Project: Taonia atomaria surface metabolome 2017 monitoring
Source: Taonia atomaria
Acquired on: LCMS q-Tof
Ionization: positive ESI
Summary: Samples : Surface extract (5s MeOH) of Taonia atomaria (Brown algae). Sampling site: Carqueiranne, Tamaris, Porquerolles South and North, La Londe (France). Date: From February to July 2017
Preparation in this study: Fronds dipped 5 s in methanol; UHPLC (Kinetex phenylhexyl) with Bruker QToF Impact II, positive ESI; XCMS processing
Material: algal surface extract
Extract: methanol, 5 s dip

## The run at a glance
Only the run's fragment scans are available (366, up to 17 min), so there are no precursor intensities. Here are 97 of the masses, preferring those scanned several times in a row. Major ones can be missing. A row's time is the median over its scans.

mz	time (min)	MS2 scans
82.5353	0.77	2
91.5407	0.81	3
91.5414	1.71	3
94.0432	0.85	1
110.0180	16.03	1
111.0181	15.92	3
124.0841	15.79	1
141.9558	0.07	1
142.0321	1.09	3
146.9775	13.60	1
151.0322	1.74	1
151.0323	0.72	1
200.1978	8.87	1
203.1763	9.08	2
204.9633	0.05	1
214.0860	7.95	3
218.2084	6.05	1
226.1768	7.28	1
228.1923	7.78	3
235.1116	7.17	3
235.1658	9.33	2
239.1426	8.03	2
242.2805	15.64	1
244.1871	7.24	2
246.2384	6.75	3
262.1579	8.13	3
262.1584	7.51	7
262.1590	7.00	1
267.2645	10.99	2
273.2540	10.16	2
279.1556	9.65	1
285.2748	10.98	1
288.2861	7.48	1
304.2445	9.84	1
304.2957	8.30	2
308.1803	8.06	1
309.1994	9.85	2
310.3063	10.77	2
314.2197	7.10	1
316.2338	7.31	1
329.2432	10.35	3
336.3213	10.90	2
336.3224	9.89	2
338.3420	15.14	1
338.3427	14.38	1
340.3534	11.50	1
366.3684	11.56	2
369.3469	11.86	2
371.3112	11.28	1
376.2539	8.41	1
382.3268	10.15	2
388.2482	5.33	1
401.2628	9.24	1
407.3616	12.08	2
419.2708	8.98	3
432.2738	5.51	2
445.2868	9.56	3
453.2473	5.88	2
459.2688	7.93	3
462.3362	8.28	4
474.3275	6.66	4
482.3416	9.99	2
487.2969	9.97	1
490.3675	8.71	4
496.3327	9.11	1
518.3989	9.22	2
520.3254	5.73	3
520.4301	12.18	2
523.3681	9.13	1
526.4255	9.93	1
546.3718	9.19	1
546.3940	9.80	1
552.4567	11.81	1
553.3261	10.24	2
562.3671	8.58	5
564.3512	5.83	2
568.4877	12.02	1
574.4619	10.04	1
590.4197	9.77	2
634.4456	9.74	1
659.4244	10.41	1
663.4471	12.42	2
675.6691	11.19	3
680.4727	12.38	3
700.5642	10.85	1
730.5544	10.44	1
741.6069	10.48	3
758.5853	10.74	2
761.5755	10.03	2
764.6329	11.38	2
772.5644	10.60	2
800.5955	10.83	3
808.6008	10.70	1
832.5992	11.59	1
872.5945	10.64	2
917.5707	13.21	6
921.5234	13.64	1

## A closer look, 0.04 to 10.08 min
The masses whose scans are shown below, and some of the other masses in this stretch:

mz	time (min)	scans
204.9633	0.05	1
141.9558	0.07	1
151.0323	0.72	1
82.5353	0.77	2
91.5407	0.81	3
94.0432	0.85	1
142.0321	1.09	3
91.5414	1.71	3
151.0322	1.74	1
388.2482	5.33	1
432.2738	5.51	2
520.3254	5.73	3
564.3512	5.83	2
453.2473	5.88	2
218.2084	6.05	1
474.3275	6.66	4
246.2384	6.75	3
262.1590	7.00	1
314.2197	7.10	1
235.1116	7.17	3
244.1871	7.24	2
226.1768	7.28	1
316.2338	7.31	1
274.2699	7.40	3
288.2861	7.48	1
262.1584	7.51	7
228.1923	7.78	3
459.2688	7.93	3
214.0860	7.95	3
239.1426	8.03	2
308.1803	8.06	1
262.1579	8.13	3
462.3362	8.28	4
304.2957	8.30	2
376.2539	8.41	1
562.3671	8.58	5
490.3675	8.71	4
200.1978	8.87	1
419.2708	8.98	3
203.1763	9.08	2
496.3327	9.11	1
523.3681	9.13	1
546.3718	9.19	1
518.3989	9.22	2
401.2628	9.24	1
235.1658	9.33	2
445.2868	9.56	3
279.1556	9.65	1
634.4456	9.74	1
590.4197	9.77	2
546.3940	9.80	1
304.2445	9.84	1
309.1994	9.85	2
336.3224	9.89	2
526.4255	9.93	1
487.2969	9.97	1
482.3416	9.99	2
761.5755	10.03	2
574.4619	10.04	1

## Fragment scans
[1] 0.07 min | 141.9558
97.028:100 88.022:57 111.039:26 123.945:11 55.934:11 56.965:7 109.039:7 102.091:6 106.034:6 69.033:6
Losses from the precursor: H2O to 123.945. Formula: undetermined. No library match.

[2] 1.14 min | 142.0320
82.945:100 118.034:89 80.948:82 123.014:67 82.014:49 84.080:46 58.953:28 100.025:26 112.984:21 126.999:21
Formula: undetermined. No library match.

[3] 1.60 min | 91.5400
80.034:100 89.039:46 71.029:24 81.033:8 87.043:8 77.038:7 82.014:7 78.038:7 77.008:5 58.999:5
Formula: undetermined. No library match.

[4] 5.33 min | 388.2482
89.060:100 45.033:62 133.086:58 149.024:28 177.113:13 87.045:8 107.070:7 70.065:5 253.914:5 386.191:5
Likely Octaethylene glycol, OCCOCCOCCOCCOCCOCCOCCOCCO (C16H34O9, [M+NH4]+). Confidence 0.84. Class: Organooxygen compounds.
Annotated peaks: m/z 177.113 C8H17O4+ (*CCOCCOCCOCCO); m/z 149.024 C8H5O3+; m/z 133.086 C6H13O3+ (*CCOCCOCCO); m/z 107.070 C4H11O3+ (*OCCOCCO); m/z 89.060 C4H9O2+ (*CCOCCO); m/z 45.033 C2H5O+
Ranked candidates for C16H34O9 [M+NH4]+: Octaethylene glycol, OCCOCCOCCOCCOCCOCCOCCOCCO (0.84); something else (0.16)

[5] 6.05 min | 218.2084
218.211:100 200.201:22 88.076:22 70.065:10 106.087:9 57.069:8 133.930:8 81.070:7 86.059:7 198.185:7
Tentative composition C12H28NO2+. A better scan would help confirm this.

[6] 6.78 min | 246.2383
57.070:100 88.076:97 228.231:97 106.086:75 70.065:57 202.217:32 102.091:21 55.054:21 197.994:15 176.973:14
Formula: undetermined. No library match.

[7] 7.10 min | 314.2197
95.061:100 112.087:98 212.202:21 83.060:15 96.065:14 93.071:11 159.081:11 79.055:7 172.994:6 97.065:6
Likely formula C19H27N3O ([M+H]+, ion C19H28N3O+). Confidence 0.72.
Annotated peaks: m/z 159.081 C11H11O+ (C8H17N3 lost); m/z 112.087 C5H10N3+; m/z 95.061 C5H7N2+; m/z 83.060 C4H7N2+

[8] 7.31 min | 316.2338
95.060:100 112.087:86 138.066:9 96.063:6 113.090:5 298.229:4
Likely formula C19H29N3O ([M+H]+, ion C19H30N3O+). Confidence 0.71.
Annotated peaks: m/z 298.229 C19H28N3+ (H2O lost); m/z 138.066 C6H8N3O+ (C13H22 lost); m/z 112.087 C5H10N3+; m/z 95.060 C5H7N2+

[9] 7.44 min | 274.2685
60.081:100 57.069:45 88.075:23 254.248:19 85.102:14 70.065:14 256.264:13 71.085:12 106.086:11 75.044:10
Small ions: 71.085 C5H11+, 70.065 C4H8N+, 60.081 C3H10N+, 57.069 C4H9+. Formula: undetermined. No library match.

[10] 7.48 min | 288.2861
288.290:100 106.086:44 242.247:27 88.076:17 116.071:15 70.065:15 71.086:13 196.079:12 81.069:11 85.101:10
Tentative composition C17H38NO2+. A better scan would help confirm this. Confidence 0.85.
Annotated peaks: m/z 288.290 precursor; m/z 242.247 C15H32NO+ (C2H6O lost); m/z 85.101 C6H13+; m/z 81.069 C6H9+; m/z 71.086 C5H11+

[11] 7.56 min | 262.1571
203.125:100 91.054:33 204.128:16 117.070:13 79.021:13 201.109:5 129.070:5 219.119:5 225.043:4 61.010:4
Small ions: 129.070 C10H9+, 117.070 C9H9+, 91.054 C7H7+. Possible markers: 91.054 (benzyl or tropylium). Formula: undetermined. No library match.

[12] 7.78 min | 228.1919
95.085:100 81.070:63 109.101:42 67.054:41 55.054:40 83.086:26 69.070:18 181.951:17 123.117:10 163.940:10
Formula: undetermined. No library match.

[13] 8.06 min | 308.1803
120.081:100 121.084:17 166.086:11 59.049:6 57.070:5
Small ions: 120.081 C8H10N+, 59.049 C3H7O+. Possible markers: 120.081 (phenylalanine immonium). Formula: undetermined. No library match. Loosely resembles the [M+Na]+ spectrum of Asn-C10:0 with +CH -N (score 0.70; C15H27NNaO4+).

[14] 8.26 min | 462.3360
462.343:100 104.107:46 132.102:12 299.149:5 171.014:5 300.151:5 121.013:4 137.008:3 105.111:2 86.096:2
[M+H]+ of C24H47NO7; a weak lead is LDGCC 14:0, CCCCCCCCCCCCCC(=O)OCC(O)COC(OCC[N+](C)(C)C)C(=O)[O-] or something close to it. A better scan would help confirm this. Confidence 0.54.
Annotated peaks: m/z 462.343 precursor; m/z 137.008 C3H5O6+; m/z 132.102 C6H14NO2+; m/z 121.013 C3H5O5+; m/z 104.107 C5H14NO+; m/z 86.096 C5H12N+

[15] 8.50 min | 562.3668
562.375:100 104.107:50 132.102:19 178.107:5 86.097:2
[M+H]+ of C32H51NO7; a weak lead is LDGCC 22:6, CCC=CCC=CCC=CCC=CCC=CCC=CCCC(=O)OCC(O)COC(OCC[N+](C)(C)C)C(=O)[O-] or something close to it. Confidence 0.65.
Annotated peaks: m/z 562.375 precursor; m/z 178.107 C7H16NO4+; m/z 132.102 C6H14NO2+; m/z 104.107 C5H14NO+; m/z 86.097 C5H12N+

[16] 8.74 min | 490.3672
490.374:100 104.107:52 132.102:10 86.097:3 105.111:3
[M+H]+ of C26H51NO7; probably LDGCC 16:0, CCCCCCCCCCCCCCCC(=O)OCC(O)COC(OCC[N+](C)(C)C)C(=O)[O-] or a near isomer. Confidence 0.84.
Annotated peaks: m/z 490.374 precursor; m/z 132.102 C6H14NO2+; m/z 104.107 C5H14NO+; m/z 86.097 C5H12N+

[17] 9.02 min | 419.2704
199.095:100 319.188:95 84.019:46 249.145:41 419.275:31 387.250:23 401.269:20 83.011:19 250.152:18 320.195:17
Formula: undetermined. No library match.

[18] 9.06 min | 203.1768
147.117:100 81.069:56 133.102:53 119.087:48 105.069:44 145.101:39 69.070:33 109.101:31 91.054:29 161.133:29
Ion formula C15H23+; adduct and structure open. Confidence 1.00.
Annotated peaks: m/z 161.133 C12H17+ (C3H6 lost); m/z 147.117 C11H15+ (C4H8 lost); m/z 145.101 C11H13+ (C4H10 lost); m/z 109.101 C8H13+ (C7H10 lost); m/z 105.069 C8H9+ (C7H14 lost); m/z 91.054 C7H7+ (C8H16 lost); m/z 81.069 C6H9+ (C9H14 lost); m/z 69.070 C5H9+ (C10H14 lost)

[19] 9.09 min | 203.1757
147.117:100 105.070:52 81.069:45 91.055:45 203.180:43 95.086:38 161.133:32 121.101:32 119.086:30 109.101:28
Small ions: 109.101 C8H13+, 95.086 C7H11+, 81.069 C6H9+. Formula: undetermined. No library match.

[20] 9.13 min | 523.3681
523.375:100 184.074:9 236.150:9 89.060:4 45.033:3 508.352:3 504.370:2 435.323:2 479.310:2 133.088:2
Small ions: 89.060 C4H9O2+, 45.033 C2H5O+. Possible markers: 89.060 (polyethylene glycol unit). Formula: undetermined. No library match.

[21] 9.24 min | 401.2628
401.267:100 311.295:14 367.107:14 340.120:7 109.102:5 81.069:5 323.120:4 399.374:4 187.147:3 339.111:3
Small ions: 109.102 C8H13+, 81.069 C6H9+. Formula: undetermined. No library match.

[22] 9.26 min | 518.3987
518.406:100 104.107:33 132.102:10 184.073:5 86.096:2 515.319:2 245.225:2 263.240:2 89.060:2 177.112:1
Tentative composition C28H56NO7+. Confidence 0.53.
Annotated peaks: m/z 518.406 precursor; m/z 245.225 C18H29+; m/z 132.102 C6H14NO2+; m/z 104.107 C5H14NO+; m/z 86.096 C5H12N+

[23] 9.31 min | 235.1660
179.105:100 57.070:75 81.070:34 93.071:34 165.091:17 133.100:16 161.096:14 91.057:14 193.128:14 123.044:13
Tentative composition C15H23O2+. A better scan would help confirm this. Confidence 0.85.
Annotated peaks: m/z 179.105 C11H15O2+ (C4H8 lost); m/z 165.091 C10H13O2+ (C5H10 lost); m/z 161.096 C11H13O+ (C4H10O lost); m/z 133.100 C10H13+ (C5H10O2 lost); m/z 123.044 C7H7O2+ (C8H16 lost); m/z 81.070 C6H9+ (C9H14O2 lost); m/z 57.070 C4H9+ (C11H14O2 lost)

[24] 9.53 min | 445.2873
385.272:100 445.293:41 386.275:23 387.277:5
Likely formula C25H42O5 ([M+Na]+, ion C25H42NaO5+). Confidence 0.99.

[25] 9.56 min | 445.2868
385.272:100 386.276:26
Likely formula C25H42O5 ([M+Na]+, ion C25H42NaO5+). Confidence 0.99.

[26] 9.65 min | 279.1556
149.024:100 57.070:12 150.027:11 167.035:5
[M+H]+ of C16H22O4; a weak lead is Dibutyl phthalate, CCCCOC(=O)c1ccccc1C(=O)OCCCC or something close to it. Confidence 0.55. Class: Benzene and substituted derivatives.
Annotated peaks: m/z 149.024 C8H5O3+ (C8H18O lost); m/z 57.070 C4H9+

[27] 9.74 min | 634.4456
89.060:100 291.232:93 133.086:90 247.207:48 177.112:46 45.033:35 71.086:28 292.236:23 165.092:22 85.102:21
[M+NH4]+ of C33H60O10; best candidate, uncertain: Nonoxynol-9, CCCCCCCCCc1ccc(OCCOCCOCCOCCOCCOCCOCCOCCOCCO)cc1. Confidence 0.52. Class: Phenol ethers.
Annotated peaks: m/z 291.232 C19H31O2+; m/z 247.207 C17H27O+; m/z 177.112 C8H17O4+; m/z 165.092 C10H13O2+; m/z 133.086 C6H13O3+; m/z 89.060 C4H9O2+; m/z 85.102 C6H13+; m/z 71.086 C5H11+; m/z 45.033 C2H5O+
Ranked candidates for C33H60O10 [M+NH4]+: Nonoxynol-9, CCCCCCCCCc1ccc(OCCOCCOCCOCCOCCOCCOCCOCCOCCO)cc1 (0.52); CCC(C)CCC(CC)c1ccc(OCCOCCOCCOCCOCCOCCOCCOCCOCCO)cc1 (0.07); CCC(C)CC(C)(CC)c1ccc(OCCOCCOCCOCCOCCOCCOCCOCCOCCO)cc1 (0.06); CCCCCCC(C)(C)c1ccc(OCCOCCOCCOCCOCCOCCOCCOCCOCCO)cc1 (0.05); something else (0.30)

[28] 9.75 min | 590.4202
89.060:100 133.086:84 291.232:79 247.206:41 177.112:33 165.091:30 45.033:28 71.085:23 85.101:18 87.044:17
[M+NH4]+ of C31H56O9; a weak lead is CCCCCCCCCc1ccc(OCCOCCOCCOCCOCCOCCOCCOCCO)cc1 or something close to it. Confidence 0.52. Class: Phenol ethers.
Annotated peaks: m/z 291.232 C19H31O2+; m/z 247.206 C17H27O+; m/z 165.091 C10H13O2+; m/z 87.044 C4H7O2+; m/z 85.101 C6H13+; m/z 71.085 C5H11+; m/z 45.033 C2H5O+
Ranked candidates for C31H56O9 [M+NH4]+: CCCCCCCCCc1ccc(OCCOCCOCCOCCOCCOCCOCCOCCO)cc1 (0.30); CCCCCCC(C)(C)c1ccc(OCCOCCOCCOCCOCCOCCOCCOCCO)cc1 (0.20); something else (0.50)

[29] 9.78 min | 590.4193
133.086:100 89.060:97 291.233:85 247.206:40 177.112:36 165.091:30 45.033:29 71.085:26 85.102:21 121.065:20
[M+NH4]+ of C31H56O9; a weak lead is CCCCCCCCCc1ccc(OCCOCCOCCOCCOCCOCCOCCOCCO)cc1 or something close to it. Confidence 0.52.
Annotated peaks: m/z 291.233 C19H31O2+; m/z 247.206 C17H27O+; m/z 165.091 C10H13O2+; m/z 121.065 C8H9O+; m/z 85.102 C6H13+; m/z 71.085 C5H11+; m/z 45.033 C2H5O+
Ranked candidates for C31H56O9 [M+NH4]+: CCCCCCCCCc1ccc(OCCOCCOCCOCCOCCOCCOCCOCCO)cc1 (0.30); CCCCCCC(C)(C)c1ccc(OCCOCCOCCOCCOCCOCCOCCOCCO)cc1 (0.20); something else (0.50)

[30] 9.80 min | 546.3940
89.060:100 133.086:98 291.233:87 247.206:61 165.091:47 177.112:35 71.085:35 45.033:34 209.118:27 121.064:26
[M+NH4]+ of C29H52O8; a weak lead is CCCCCCCCCc1ccc(OCCOCCOCCOCCOCCOCCOCCO)cc1 or something close to it. Confidence 0.52. Class: Benzene and substituted derivatives.
Annotated peaks: m/z 291.233 C19H31O2+; m/z 247.206 C17H27O+; m/z 209.118 C12H17O3+; m/z 165.091 C10H13O2+; m/z 121.064 C8H9O+; m/z 71.085 C5H11+; m/z 45.033 C2H5O+
Ranked candidates for C29H52O8 [M+NH4]+: CCCCCCCCCc1ccc(OCCOCCOCCOCCOCCOCCOCCO)cc1 (0.22); CCCCCCC(C)(C)c1ccc(OCCOCCOCCOCCOCCOCCOCCO)cc1 (0.18); something else (0.60)

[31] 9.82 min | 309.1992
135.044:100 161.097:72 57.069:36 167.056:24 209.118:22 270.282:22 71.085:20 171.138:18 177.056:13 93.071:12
Small ions: 93.071 C7H9+, 71.085 C5H11+, 57.069 C4H9+. Formula: undetermined. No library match.

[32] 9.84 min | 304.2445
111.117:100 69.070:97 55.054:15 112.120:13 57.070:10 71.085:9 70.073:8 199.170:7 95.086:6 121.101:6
[M+NH4]+ of C16H30O4; best candidate, uncertain: 2,2,4-Trimethyl-1,3-pentadienol diisobutyrate, CC(C)C(=O)OCC(C)(C)C(OC(=O)C(C)C)C(C)C. A better scan would help confirm this. Confidence 0.56.
Annotated peaks: m/z 199.170 C12H23O2+ (C4H11NO2 lost); m/z 121.101 C9H13+; m/z 111.117 C8H15+ (C8H19NO4 lost); m/z 95.086 C7H11+; m/z 71.085 C5H11+; m/z 69.070 C5H9+; m/z 57.070 C4H9+; m/z 55.054 C4H7+
Ranked candidates for C16H30O4 [M+NH4]+: 2,2,4-Trimethyl-1,3-pentadienol diisobutyrate, CC(C)C(=O)OCC(C)(C)C(OC(=O)C(C)C)C(C)C (0.56); (3-butanoyloxy-2,2,4-trimethylpentyl) butanoate, CCCC(=O)OCC(C)(C)C(OC(=O)CCC)C(C)C (0.03); something else (0.41)

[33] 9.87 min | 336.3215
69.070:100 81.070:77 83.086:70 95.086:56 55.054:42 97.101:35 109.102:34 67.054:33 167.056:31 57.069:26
Tentatively the lipid FA 22:2 amide (C22H41NO, [M+H]+). Confidence 0.89.
Annotated peaks: m/z 109.102 C8H13+; m/z 97.101 C7H13+; m/z 95.086 C7H11+; m/z 83.086 C6H11+; m/z 81.070 C6H9+; m/z 69.070 C5H9+; m/z 67.054 C5H7+; m/z 57.069 C4H9+; m/z 55.054 C4H7+

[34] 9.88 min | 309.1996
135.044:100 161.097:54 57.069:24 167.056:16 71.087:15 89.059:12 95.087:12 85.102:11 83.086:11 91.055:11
Comes out with scan 32, and the two masses fit one molecule, C16H30O4, as [M+NH4]+ there and [M+Na]+ here. Without that clue: Small ions: 89.059 C4H9O2+, 85.102 C6H13+, 83.086 C6H11+, 57.069 C4H9+. Formula: undetermined. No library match.

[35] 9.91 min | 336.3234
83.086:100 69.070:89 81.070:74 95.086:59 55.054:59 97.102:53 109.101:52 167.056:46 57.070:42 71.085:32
Tentatively the lipid FA 22:2 amide (C22H41NO, [M+H]+). Confidence 0.88.
Annotated peaks: m/z 109.101 C8H13+; m/z 97.102 C7H13+; m/z 95.086 C7H11+; m/z 83.086 C6H11+; m/z 81.070 C6H9+; m/z 71.085 C5H11+; m/z 69.070 C5H9+; m/z 57.070 C4H9+; m/z 55.054 C4H7+

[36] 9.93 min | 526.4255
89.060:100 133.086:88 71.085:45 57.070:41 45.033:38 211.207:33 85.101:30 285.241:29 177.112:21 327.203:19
[M+NH4]+ of C27H56O8; a weak lead is CCCCCCCCCCCCCOCCOCCOCCOCCOCCOCCOCCO or something close to it. Confidence 0.63. Class: Organooxygen compounds.
Annotated peaks: m/z 327.203 C14H31O8+ (C13H29N lost); m/z 285.241 C17H33O3+; m/z 85.101 C6H13+; m/z 71.085 C5H11+; m/z 57.070 C4H9+; m/z 45.033 C2H5O+

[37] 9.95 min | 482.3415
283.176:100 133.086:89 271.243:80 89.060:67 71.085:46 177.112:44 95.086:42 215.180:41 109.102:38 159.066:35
Tentative composition C27H48NO6+. Confidence 0.87. Class: Prenol lipids. A better scan would help confirm this.
Annotated peaks: m/z 283.176 C15H25NO4+•; m/z 215.180 C16H23+; m/z 159.066 C7H11O4+; m/z 95.086 C7H11+; m/z 71.085 C5H11+

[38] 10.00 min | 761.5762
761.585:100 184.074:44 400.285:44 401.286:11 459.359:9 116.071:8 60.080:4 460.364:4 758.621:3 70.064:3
Small ions: 116.071 C5H10NO2+, 70.064 C4H8N+, 60.080 C3H10N+. Formula: undetermined. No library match.

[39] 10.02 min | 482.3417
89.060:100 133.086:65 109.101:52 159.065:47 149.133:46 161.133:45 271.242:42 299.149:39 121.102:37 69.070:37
Likely formula C27H44O6 ([M+NH4]+, ion C27H48NO6+). Confidence 0.86. Class: Prenol lipids. A better scan would help confirm this.
Annotated peaks: m/z 299.149 C15H23O6+ (C12H25N lost); m/z 271.242 C20H31+; m/z 161.133 C12H17+; m/z 159.065 C7H11O4+; m/z 149.133 C11H17+; m/z 121.102 C9H13+; m/z 109.101 C8H13+; m/z 69.070 C5H9+

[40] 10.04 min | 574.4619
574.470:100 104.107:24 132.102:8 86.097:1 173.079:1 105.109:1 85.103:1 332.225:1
[M+H]+ of C32H63NO7; a weak lead is CCCCCCCCCCCCCCCCCCCCCC(=O)OCC(O)COC(OCC[N+](C)(C)C)C(=O)[O-] or something close to it. Confidence 0.51. Class: Organonitrogen compounds.
Annotated peaks: m/z 574.470 precursor; m/z 132.102 C6H14NO2+; m/z 104.107 C5H14NO+; m/z 86.097 C5H12N+

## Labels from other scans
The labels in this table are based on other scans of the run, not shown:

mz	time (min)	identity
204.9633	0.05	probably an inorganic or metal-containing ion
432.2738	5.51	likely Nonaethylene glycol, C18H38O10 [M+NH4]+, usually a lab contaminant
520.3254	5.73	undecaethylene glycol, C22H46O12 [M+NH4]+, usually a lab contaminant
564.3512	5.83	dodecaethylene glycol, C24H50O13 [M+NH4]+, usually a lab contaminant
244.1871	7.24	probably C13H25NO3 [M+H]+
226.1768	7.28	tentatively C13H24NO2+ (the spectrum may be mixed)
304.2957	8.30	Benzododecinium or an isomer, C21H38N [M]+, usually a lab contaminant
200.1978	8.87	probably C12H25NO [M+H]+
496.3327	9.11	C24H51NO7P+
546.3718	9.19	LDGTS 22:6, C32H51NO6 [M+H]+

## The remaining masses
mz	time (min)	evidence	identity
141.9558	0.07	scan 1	not assigned
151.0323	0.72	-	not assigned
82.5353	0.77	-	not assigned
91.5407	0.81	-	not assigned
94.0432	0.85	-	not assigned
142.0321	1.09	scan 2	not assigned
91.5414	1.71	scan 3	not assigned
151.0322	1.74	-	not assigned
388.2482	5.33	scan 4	likely Octaethylene glycol, C16H34O9 [M+NH4]+, usually a lab contaminant
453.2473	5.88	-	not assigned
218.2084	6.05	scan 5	tentatively C12H28NO2+
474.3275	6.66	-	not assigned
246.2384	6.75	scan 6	not assigned
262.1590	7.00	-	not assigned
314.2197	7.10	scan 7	probably C19H27N3O [M+H]+
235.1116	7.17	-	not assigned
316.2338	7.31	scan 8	probably C19H29N3O [M+H]+
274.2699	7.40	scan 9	not assigned
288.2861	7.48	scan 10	tentatively C17H38NO2+
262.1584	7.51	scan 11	not assigned
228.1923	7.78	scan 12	not assigned
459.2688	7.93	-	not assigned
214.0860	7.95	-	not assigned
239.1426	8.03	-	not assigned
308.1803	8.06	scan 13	not assigned
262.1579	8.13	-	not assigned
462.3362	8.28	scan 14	tentatively LDGCC 14:0 or an isomer, C24H47NO7 [M+H]+
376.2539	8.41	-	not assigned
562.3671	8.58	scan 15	tentatively LDGCC 22:6 or an isomer, C32H51NO7 [M+H]+
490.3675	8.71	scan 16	likely LDGCC 16:0 or an isomer, C26H51NO7 [M+H]+
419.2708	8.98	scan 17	not assigned
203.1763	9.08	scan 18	C15H23+
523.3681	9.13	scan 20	not assigned
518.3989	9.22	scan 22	tentatively C28H56NO7+
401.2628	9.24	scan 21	not assigned
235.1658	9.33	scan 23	tentatively C15H23O2+
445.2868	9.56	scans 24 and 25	probably C25H42O5 [M+Na]+
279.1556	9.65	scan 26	tentatively Dibutyl phthalate or an isomer, C16H22O4 [M+H]+, usually a lab contaminant
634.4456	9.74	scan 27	tentatively Nonoxynol-9, C33H60O10 [M+NH4]+, usually a lab contaminant
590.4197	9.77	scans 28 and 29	tentatively CCCCCCCCCc1ccc(OCCOCCOCCOCCOCCOCCOCCOCCO)cc1 or an isomer, C31H56O9 [M+NH4]+, usually a lab contaminant
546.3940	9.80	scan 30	tentatively CCCCCCCCCc1ccc(OCCOCCOCCOCCOCCOCCOCCO)cc1 or an isomer, C29H52O8 [M+NH4]+, usually a lab contaminant
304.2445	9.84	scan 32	tentatively 2,2,4-Trimethyl-1,3-pentadienol diisobutyrate, C16H30O4 [M+NH4]+, usually a lab contaminant
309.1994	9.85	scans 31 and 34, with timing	probably [M+Na]+ of the molecule that gives 304.2445 (C16H30O4), usually a lab contaminant
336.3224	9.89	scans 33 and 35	tentatively FA 22:2 amide, C22H41NO [M+H]+, usually a lab contaminant
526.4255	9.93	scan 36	tentatively CCCCCCCCCCCCCOCCOCCOCCOCCOCCOCCOCCO or an isomer, C27H56O8 [M+NH4]+, usually a lab contaminant
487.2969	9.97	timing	probably [M+Na]+ of the molecule that gives 482.3416 (C27H44O6)
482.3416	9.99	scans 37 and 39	probably C27H44O6 [M+NH4]+
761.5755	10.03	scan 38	not assigned
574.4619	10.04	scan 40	tentatively CCCCCCCCCCCCCCCCCCCCCC(=O)OCC(O)COC(OCC[N+](C)(C)C)C(=O)[O-] or an isomer, C32H63NO7 [M+H]+

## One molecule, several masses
- At 9.84 min, 2 masses probably come from one molecule, tentatively 2,2,4-Trimethyl-1,3-pentadienol diisobutyrate (C16H30O4), usually a lab contaminant: 304.2445 [M+NH4]+ and 309.1994 [M+Na]+.
- At 9.99 min, 2 masses probably come from one molecule, C27H44O6: 482.3416 [M+NH4]+ and 487.2969 [M+Na]+.